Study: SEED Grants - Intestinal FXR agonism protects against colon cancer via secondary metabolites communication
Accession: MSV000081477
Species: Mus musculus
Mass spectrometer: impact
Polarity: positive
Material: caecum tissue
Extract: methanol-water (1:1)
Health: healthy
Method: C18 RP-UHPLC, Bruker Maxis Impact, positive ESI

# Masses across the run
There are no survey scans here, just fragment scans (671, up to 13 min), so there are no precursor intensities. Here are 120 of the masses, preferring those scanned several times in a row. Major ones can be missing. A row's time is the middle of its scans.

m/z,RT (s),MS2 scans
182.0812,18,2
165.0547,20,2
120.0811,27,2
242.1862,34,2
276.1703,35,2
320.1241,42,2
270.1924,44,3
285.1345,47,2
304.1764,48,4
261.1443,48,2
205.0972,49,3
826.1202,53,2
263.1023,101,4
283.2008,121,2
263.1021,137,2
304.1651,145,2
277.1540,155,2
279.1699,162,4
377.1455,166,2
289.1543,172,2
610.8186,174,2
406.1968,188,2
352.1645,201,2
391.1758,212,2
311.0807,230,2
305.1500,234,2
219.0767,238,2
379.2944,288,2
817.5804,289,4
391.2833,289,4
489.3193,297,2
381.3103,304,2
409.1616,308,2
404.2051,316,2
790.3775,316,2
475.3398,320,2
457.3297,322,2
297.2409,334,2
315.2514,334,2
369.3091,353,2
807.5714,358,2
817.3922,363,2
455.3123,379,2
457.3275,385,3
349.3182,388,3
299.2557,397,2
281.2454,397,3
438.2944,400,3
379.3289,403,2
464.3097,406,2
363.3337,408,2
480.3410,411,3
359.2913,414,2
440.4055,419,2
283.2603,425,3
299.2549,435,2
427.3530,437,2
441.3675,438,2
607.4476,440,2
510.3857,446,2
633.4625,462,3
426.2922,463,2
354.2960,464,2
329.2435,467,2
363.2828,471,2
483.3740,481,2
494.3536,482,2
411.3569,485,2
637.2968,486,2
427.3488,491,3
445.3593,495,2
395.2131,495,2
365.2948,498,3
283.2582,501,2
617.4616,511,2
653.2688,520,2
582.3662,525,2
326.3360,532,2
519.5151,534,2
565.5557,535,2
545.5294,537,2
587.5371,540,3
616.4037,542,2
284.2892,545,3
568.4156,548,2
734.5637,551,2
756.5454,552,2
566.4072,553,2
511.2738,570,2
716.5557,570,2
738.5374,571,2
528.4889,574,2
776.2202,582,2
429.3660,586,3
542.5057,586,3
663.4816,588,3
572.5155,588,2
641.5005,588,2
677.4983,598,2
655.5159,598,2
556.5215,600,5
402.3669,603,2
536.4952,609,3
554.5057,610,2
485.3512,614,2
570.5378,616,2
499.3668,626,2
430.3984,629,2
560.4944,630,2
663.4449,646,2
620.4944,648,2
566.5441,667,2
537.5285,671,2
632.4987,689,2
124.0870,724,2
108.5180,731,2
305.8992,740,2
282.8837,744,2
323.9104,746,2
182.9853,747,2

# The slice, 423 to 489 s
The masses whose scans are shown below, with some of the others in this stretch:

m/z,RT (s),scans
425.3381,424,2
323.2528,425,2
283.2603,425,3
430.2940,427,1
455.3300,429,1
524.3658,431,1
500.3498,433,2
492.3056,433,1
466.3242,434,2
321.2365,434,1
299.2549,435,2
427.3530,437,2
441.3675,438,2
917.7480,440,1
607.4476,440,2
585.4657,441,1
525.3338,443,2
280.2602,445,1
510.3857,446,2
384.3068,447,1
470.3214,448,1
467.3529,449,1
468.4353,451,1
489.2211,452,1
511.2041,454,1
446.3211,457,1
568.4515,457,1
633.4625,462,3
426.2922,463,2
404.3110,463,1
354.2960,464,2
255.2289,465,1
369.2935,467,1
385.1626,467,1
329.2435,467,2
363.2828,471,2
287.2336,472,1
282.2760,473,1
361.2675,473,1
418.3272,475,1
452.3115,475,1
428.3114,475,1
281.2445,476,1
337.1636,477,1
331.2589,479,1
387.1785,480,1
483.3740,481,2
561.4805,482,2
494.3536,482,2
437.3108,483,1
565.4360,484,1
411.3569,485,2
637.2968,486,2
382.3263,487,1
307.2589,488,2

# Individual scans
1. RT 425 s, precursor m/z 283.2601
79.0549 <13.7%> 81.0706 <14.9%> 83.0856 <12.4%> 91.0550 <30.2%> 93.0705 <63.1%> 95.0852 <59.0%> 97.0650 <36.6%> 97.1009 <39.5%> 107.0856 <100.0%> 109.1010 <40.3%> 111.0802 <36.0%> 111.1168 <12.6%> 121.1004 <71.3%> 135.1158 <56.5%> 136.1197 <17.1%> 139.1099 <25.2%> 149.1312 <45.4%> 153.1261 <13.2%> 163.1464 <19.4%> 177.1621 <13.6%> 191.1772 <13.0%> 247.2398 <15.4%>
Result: Likely formula C18H34O2 ([M+H]+, ion C18H35O2+). Confidence 0.87. Class: Fatty Acyls.
Peaks: 247.2398: C18H31+ loss of 2 H2O; 153.1261: C10H17O+; 149.1312: C11H17+; 139.1099: C9H15O+; 135.1158: C10H15+; 121.1004: C9H13+; 111.1168: C8H15+; 111.0802: C7H11O+; 109.1010: C8H13+; 107.0856: C8H11+; 97.1009: C7H13+; 97.0650: C6H9O+; 95.0852: C7H11+; 93.0705: C7H9+; 91.0550: C7H7+; 83.0856: C6H11+; 81.0706: C6H9+; 79.0549: C6H7+

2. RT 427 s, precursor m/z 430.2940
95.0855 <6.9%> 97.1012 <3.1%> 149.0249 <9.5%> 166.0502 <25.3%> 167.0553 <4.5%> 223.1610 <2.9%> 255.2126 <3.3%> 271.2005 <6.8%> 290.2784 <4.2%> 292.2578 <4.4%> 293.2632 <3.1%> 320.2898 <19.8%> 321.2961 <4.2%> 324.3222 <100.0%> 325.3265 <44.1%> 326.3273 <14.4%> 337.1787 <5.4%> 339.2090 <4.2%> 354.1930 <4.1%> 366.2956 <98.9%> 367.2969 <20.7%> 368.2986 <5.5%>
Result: The ion is C23H44NO4S+. A better scan would help confirm this.

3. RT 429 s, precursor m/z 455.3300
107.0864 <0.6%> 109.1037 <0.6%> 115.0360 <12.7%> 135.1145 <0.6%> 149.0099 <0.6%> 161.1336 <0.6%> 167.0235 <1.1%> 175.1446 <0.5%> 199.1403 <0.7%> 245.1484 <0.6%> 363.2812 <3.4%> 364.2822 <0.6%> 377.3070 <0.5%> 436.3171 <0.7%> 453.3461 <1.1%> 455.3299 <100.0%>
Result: Likely formula C24H48O6 ([M+Na]+, ion C24H48NaO6+). Confidence 0.93. Class: Fatty Acyls. A better scan would help confirm this.
Peaks: 455.3299: precursor; 377.3070: C24H41O3+; 161.1336: C12H17+; 115.0360: C3H8NaO3+; 107.0864: C8H11+

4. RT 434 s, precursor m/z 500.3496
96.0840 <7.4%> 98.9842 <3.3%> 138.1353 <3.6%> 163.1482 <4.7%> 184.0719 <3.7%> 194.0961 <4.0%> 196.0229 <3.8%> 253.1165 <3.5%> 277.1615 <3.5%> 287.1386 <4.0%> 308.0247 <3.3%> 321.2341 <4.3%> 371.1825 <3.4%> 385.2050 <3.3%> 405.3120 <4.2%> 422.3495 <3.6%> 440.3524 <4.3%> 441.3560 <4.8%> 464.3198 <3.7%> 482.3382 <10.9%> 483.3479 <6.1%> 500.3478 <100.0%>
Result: Losses from the precursor: H2O to 482.3382. Formula: undetermined. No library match.

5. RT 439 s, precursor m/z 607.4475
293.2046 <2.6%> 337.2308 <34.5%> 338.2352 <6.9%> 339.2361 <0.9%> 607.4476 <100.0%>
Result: Tentative composition C34H64NaO7+.
Peaks: 607.4476: precursor; 337.2308: C18H34NaO4+

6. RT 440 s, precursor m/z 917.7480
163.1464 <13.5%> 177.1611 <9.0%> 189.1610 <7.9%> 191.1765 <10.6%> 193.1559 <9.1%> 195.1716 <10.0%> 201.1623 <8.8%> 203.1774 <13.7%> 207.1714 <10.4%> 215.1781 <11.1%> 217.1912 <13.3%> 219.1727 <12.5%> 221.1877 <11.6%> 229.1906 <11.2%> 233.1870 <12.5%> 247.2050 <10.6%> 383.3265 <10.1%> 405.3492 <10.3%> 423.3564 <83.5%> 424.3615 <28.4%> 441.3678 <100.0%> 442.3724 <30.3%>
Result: Tentative composition C60H101O6+. A better scan would help confirm this. Confidence 0.85.
Peaks: 441.3678: C30H49O2+; 405.3492: C30H45+; 383.3265: C27H43O+; 247.2050: C17H27O+; 233.1870: C16H25O+; 221.1877: C15H25O+; 219.1727: C15H23O+; 215.1781: C16H23+; 203.1774: C15H23+; 201.1623: C15H21+; 163.1464: C12H19+

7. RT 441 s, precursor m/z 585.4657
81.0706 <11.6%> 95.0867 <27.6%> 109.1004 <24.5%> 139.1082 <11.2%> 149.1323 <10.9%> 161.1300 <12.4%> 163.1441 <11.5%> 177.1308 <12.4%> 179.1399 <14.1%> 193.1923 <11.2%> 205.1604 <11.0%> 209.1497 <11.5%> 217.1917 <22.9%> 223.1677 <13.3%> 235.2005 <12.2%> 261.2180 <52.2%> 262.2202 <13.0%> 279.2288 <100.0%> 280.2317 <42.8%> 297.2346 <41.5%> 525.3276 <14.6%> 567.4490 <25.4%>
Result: Tentative composition C34H65O7+. A better scan would help confirm this.

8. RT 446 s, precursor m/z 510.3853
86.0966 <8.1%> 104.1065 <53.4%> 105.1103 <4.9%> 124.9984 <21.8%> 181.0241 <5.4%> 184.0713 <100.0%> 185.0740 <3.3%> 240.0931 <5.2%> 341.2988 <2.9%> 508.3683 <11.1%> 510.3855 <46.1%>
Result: Probably LPC O-18:0, C26H56NO6P, as [M+H]+. Confidence 0.76.
Peaks: 510.3855: precursor; 184.0713: C5H15NO4P+; 181.0241: C5H10O5P+; 124.9984: C2H6O4P+; 104.1065: C5H14NO+; 86.0966: C5H12N+

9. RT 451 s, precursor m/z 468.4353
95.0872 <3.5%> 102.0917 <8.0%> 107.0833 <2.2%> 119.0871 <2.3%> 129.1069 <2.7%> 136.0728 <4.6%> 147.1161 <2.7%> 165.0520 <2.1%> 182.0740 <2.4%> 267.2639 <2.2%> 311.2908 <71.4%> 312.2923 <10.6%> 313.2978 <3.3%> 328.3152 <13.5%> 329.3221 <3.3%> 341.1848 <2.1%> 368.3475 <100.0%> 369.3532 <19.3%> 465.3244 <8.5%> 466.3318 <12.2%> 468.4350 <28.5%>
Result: The ion is C29H58NO3+. Confidence 0.96. Class: Fatty Acyls. A better scan would help confirm this.
Peaks: 311.2908: C20H39O2+; 102.0917: C5H12NO+

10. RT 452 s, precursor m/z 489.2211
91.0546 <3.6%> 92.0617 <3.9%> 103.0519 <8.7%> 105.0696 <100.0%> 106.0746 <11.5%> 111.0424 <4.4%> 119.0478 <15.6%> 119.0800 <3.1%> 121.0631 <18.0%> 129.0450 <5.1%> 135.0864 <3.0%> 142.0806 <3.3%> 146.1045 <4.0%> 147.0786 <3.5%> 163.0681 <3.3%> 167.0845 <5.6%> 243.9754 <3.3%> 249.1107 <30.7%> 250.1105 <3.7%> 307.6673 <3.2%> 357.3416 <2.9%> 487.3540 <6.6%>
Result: Tentative composition C30H33O6+. Another ion of the same compound would help confirm this. Confidence 0.65.
Peaks: 249.1107: C14H17O4+; 167.0845: C13H11+; 121.0631: C8H9O+; 119.0478: C8H7O+; 111.0424: C6H7O2+; 105.0696: C8H9+

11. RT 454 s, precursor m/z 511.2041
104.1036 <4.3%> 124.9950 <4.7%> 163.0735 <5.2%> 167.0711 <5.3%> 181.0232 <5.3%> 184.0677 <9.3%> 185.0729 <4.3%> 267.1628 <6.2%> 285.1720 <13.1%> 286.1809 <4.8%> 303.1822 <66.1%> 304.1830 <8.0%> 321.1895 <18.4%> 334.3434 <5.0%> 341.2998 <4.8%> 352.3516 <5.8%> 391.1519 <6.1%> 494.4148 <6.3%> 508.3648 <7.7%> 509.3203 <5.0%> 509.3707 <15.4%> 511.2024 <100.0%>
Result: Tentative composition C30H32NaO6+. Another ion of the same compound would help confirm this.

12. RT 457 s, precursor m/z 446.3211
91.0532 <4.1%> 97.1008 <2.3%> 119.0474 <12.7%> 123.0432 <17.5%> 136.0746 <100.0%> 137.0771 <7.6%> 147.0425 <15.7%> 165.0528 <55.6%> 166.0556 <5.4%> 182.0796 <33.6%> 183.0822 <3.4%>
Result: Tentative composition C27H44NO4+. A better scan would help confirm this. Confidence 0.90.
Peaks: 182.0796: C9H12NO3+; 165.0528: C9H9O3+; 147.0425: C9H7O2+; 136.0746: C8H10NO+; 123.0432: C7H7O2+; 119.0474: C8H7O+; 91.0532: C7H7+

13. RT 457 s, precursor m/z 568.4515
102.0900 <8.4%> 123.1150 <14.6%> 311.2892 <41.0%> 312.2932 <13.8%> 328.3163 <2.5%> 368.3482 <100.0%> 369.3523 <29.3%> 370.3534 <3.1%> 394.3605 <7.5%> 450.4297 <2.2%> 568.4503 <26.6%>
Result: Tentative composition C33H62NO6+. A better scan would help confirm this. Confidence 0.76.
Peaks: 568.4503: precursor; 368.3482: C23H46NO2+; 123.1150: C9H15+; 102.0900: C5H12NO+

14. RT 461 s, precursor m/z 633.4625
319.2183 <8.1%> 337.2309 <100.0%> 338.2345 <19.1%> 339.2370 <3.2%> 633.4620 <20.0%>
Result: Likely formula C36H66O7 ([M+Na]+, ion C36H66NaO7+). Confidence 0.71.
Chance of each structure for C36H66O7 [M+Na]+: CCCCCC=CCC(O)C(O)CCCCCCCC(=O)OC(CCCCCCCC(=O)O)C(O)CC=CCCCCC (in silico) 0.06; CCCCCC=CCC(O)C(O)CCCCCCCC(=O)OC(CC=CCCCCC)C(O)CCCCCCCC(=O)O (in silico) 0.03; CCCCCCC(O)CC=CCCCCCCC(O)C(=O)OC(CCCCCCC=CCC(O)CCCCCC)C(=O)O (in silico) 0.03; none of these 0.88
Peaks: 633.4620: precursor; 337.2309: C18H34NaO4+

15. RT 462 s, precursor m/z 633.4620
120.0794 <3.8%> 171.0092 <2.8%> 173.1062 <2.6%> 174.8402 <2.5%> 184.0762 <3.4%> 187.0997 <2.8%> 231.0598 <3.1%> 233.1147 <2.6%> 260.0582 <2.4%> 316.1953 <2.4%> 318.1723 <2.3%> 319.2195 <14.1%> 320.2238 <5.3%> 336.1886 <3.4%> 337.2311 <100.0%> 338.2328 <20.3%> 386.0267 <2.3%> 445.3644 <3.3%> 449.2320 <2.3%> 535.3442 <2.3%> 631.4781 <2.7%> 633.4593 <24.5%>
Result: The ion is C36H66NaO7+. Confidence 0.90.
Peaks: 337.2311: C18H34NaO4+

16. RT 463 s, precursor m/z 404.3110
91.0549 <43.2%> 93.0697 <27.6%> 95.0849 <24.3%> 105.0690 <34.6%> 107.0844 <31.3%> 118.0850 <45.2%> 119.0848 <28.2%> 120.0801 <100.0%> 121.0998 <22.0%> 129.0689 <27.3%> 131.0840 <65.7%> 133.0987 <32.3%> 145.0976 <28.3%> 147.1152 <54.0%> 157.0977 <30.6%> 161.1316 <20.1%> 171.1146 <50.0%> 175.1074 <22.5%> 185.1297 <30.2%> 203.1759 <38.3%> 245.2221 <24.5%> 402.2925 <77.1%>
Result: Tentative composition C25H42NO3+. Confidence 0.52.
Peaks: 171.1146: C13H15+; 161.1316: C12H17+; 147.1152: C11H15+; 131.0840: C10H11+; 129.0689: C10H9+; 121.0998: C9H13+; 120.0801: C8H10N+; 119.0848: C9H11+; 118.0850: C5H12NO2+; 107.0844: C8H11+; 105.0690: C8H9+; 95.0849: C7H11+; 93.0697: C7H9+; 91.0549: C7H7+

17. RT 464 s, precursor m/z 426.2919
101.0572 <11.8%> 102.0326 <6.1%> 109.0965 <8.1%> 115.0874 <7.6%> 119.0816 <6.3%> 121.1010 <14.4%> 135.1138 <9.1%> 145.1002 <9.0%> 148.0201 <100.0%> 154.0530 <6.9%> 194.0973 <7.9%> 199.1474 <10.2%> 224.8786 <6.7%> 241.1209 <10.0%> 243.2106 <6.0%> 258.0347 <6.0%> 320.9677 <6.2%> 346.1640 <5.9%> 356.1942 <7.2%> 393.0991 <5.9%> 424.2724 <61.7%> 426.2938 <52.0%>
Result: Tentative composition C25H41NNaO3+. Another ion of the same compound would help confirm this. Much of the strong signal is not assigned to this ion.

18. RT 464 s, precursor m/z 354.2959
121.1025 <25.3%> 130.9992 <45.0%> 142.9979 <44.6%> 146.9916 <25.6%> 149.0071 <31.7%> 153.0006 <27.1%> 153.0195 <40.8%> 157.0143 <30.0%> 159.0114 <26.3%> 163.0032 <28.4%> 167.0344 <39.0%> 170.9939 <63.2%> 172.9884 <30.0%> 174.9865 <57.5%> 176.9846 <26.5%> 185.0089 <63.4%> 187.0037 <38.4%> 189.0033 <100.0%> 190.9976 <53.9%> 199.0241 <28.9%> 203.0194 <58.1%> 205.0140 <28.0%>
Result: Tentative composition C21H40NO3+. A better scan would help confirm this. Much of the strong signal is not assigned to this ion.

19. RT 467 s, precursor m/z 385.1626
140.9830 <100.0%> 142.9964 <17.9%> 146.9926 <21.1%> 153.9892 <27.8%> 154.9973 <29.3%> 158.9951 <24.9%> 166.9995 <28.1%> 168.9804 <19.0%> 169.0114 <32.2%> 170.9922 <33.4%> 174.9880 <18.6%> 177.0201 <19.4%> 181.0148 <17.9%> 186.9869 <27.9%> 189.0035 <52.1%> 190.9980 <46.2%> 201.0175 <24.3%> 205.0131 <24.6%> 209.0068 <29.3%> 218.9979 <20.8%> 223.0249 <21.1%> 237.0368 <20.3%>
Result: Likely metal adduct ion. Confidence 0.65.

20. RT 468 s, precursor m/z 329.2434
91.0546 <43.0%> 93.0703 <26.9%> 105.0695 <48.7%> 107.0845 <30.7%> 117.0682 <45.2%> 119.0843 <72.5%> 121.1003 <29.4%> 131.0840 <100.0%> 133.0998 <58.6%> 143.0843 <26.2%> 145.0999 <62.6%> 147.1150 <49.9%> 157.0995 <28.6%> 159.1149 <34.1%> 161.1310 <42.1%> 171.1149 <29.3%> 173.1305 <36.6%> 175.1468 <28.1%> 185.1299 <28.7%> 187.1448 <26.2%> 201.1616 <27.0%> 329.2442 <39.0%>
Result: The ion is C22H33O2+. Confidence 1.00.
Peaks: 329.2442: precursor; 201.1616: C15H21+; 175.1468: C13H19+; 173.1305: C13H17+; 171.1149: C13H15+; 161.1310: C12H17+; 159.1149: C12H15+; 157.0995: C12H13+; 147.1150: C11H15+; 145.0999: C11H13+; 143.0843: C11H11+; 133.0998: C10H13+; 131.0840: C10H11+; 121.1003: C9H13+; 119.0843: C9H11+; 117.0682: C9H9+; 107.0845: C8H11+; 105.0695: C8H9+; 93.0703: C7H9+; 91.0546: C7H7+

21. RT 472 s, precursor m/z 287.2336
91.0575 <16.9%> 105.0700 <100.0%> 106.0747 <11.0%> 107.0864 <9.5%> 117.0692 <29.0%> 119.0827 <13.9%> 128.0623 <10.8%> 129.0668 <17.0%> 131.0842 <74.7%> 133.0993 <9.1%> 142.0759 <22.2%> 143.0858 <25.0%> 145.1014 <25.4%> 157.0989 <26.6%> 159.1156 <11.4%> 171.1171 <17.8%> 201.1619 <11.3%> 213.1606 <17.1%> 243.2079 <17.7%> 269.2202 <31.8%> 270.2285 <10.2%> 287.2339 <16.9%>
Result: Likely formula C20H32O2 ([M+H-H2O]+, ion C20H31O+). Confidence 0.82.
Peaks: 287.2339: precursor; 243.2079: C18H27+ loss of C2H4O; 201.1619: C15H21+ loss of C5H10O; 171.1171: C13H15+; 159.1156: C12H15+; 145.1014: C11H13+; 143.0858: C11H11+; 133.0993: C10H13+; 131.0842: C10H11+; 117.0692: C9H9+; 107.0864: C8H11+; 105.0700: C8H9+

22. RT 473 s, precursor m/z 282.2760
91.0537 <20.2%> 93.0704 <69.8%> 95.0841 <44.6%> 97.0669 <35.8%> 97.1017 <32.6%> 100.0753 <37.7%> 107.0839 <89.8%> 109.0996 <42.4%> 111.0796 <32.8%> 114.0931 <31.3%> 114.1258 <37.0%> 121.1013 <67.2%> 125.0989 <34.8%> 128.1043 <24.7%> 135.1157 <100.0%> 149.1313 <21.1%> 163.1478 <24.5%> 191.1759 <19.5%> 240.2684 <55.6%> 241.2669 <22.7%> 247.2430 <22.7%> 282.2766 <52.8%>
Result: Likely formula C18H35NO ([M+H]+, ion C18H36NO+). Confidence 0.80. Class: Fatty Acyls.
Peaks: 282.2766: precursor; 247.2430: C18H31+ loss of H2O + NH3; 240.2684: C16H34N+ loss of C2H2O; 149.1313: C11H17+; 135.1157: C10H15+; 121.1013: C9H13+; 114.1258: C7H16N+; 114.0931: C6H12NO+; 111.0796: C7H11O+; 109.0996: C8H13+; 107.0839: C8H11+; 100.0753: C5H10NO+; 97.1017: C7H13+; 95.0841: C7H11+; 93.0704: C7H9+; 91.0537: C7H7+

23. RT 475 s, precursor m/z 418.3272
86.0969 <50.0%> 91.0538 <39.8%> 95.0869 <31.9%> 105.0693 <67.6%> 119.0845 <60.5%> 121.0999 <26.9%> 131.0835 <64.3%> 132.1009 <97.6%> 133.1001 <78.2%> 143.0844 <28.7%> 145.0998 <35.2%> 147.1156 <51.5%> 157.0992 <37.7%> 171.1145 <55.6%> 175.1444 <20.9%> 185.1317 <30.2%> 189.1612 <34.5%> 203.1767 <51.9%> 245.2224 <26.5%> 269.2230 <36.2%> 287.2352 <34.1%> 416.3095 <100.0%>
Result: Probably FA 20:4 amide of leucine, C26H43NO3, as [M+H]+. Confidence 0.76.
Peaks: 287.2352: C20H31O+; 269.2230: C20H29+; 185.1317: C14H17+; 157.0992: C12H13+; 147.1156: C11H15+; 145.0998: C11H13+; 143.0844: C11H11+; 133.1001: C10H13+; 132.1009: C6H14NO2+; 121.0999: C9H13+; 119.0845: C9H11+; 105.0693: C8H9+; 95.0869: C7H11+; 91.0538: C7H7+; 86.0969: C5H12N+

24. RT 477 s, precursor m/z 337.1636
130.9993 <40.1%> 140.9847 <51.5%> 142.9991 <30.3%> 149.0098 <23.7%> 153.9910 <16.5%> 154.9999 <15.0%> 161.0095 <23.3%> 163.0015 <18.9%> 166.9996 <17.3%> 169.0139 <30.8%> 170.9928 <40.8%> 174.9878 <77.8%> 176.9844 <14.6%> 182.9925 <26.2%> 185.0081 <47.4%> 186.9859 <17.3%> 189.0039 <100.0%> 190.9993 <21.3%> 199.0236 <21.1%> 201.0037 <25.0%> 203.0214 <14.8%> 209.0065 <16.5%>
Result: Likely metal adduct ion. Confidence 0.71.

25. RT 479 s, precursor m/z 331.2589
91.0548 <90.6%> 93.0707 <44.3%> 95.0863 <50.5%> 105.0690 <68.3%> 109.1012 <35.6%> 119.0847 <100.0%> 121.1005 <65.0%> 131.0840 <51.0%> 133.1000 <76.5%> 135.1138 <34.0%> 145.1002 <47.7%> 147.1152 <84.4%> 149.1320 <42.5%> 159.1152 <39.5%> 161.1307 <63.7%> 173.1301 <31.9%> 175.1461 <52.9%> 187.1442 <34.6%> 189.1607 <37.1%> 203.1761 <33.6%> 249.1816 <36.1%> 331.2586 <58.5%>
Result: Likely formula C22H34O2 ([M+H]+, ion C22H35O2+). Confidence 0.78. Class: Fatty Acyls.
Peaks: 175.1461: C13H19+; 161.1307: C12H17+; 159.1152: C12H15+; 149.1320: C11H17+; 147.1152: C11H15+; 145.1002: C11H13+; 133.1000: C10H13+; 131.0840: C10H11+; 121.1005: C9H13+; 119.0847: C9H11+; 109.1012: C8H13+; 105.0690: C8H9+; 95.0863: C7H11+; 93.0707: C7H9+; 91.0548: C7H7+

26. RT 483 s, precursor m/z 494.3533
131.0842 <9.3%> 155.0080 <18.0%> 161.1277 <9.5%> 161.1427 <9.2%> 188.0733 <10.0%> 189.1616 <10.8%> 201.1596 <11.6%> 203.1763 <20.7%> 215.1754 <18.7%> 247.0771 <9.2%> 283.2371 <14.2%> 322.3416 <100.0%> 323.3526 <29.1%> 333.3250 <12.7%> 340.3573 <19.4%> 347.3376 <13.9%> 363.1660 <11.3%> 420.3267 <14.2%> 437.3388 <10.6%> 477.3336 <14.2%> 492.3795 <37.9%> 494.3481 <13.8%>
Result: Tentative composition C25H53NO6P+. A better scan would help confirm this.

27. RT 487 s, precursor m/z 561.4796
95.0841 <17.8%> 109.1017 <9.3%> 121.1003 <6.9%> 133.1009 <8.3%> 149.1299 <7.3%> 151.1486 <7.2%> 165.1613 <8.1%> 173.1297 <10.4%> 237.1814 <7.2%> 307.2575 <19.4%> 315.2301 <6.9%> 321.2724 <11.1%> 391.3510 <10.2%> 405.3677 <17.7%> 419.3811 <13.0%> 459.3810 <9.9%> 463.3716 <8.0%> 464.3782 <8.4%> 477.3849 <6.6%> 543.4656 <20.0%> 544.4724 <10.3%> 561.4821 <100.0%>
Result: Tentative composition C36H65O4+. A better scan would help confirm this.

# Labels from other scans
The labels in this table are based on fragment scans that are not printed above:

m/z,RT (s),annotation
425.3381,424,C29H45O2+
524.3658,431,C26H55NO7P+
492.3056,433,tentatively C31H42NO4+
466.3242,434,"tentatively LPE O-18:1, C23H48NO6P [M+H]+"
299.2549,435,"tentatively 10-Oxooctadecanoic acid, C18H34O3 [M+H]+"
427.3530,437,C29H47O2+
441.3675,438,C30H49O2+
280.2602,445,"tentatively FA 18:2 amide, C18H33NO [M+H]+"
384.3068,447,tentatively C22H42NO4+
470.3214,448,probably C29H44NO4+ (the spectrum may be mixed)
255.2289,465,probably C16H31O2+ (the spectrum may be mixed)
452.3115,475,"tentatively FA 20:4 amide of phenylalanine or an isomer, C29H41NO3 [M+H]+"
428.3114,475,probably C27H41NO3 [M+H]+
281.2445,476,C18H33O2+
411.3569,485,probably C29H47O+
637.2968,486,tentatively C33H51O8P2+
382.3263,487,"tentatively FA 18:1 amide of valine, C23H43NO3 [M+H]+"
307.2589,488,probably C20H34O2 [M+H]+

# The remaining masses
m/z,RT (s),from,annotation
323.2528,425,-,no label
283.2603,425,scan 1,probably C18H34O2 [M+H]+
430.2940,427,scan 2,probably C23H44NO4S+
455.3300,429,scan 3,probably C24H48O6 [M+Na]+
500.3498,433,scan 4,no label
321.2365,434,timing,probably [M+Na]+ of the molecule that gives 299.2549 (tentatively 10-Oxooctadecanoic acid)
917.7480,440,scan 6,tentatively C60H101O6+
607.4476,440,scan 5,tentatively C34H64NaO7+
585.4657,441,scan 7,tentatively C34H65O7+
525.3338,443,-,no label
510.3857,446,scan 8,"likely LPC O-18:0, C26H56NO6P [M+H]+"
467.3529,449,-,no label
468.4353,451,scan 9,probably C29H58NO3+
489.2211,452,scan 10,tentatively C30H33O6+
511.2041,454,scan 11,tentatively C30H32NaO6+
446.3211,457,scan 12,tentatively C27H44NO4+
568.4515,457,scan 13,tentatively C33H62NO6+
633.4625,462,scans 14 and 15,probably C36H66O7 [M+Na]+
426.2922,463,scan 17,tentatively C25H41NNaO3+ (the spectrum may be mixed)
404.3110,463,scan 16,tentatively C25H42NO3+
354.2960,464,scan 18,tentatively C21H40NO3+ (the spectrum may be mixed)
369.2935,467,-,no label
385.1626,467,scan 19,probably a metal adduct ion
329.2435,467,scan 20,C22H33O2+
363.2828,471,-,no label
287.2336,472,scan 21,probably C20H32O2 [M+H-H2O]+
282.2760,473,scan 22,probably C18H35NO [M+H]+
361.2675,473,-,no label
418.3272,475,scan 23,"likely FA 20:4 amide of leucine, C26H43NO3 [M+H]+"
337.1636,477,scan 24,probably a metal adduct ion
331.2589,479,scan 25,probably C22H34O2 [M+H]+
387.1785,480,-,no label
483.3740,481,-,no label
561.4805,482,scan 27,tentatively C36H65O4+
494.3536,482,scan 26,tentatively C25H53NO6P+
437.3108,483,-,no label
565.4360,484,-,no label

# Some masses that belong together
- At 435 s, 2 masses probably come from one molecule, tentatively 10-Oxooctadecanoic acid (C18H34O3): 299.2549 [M+H]+ and 321.2365 [M+Na]+.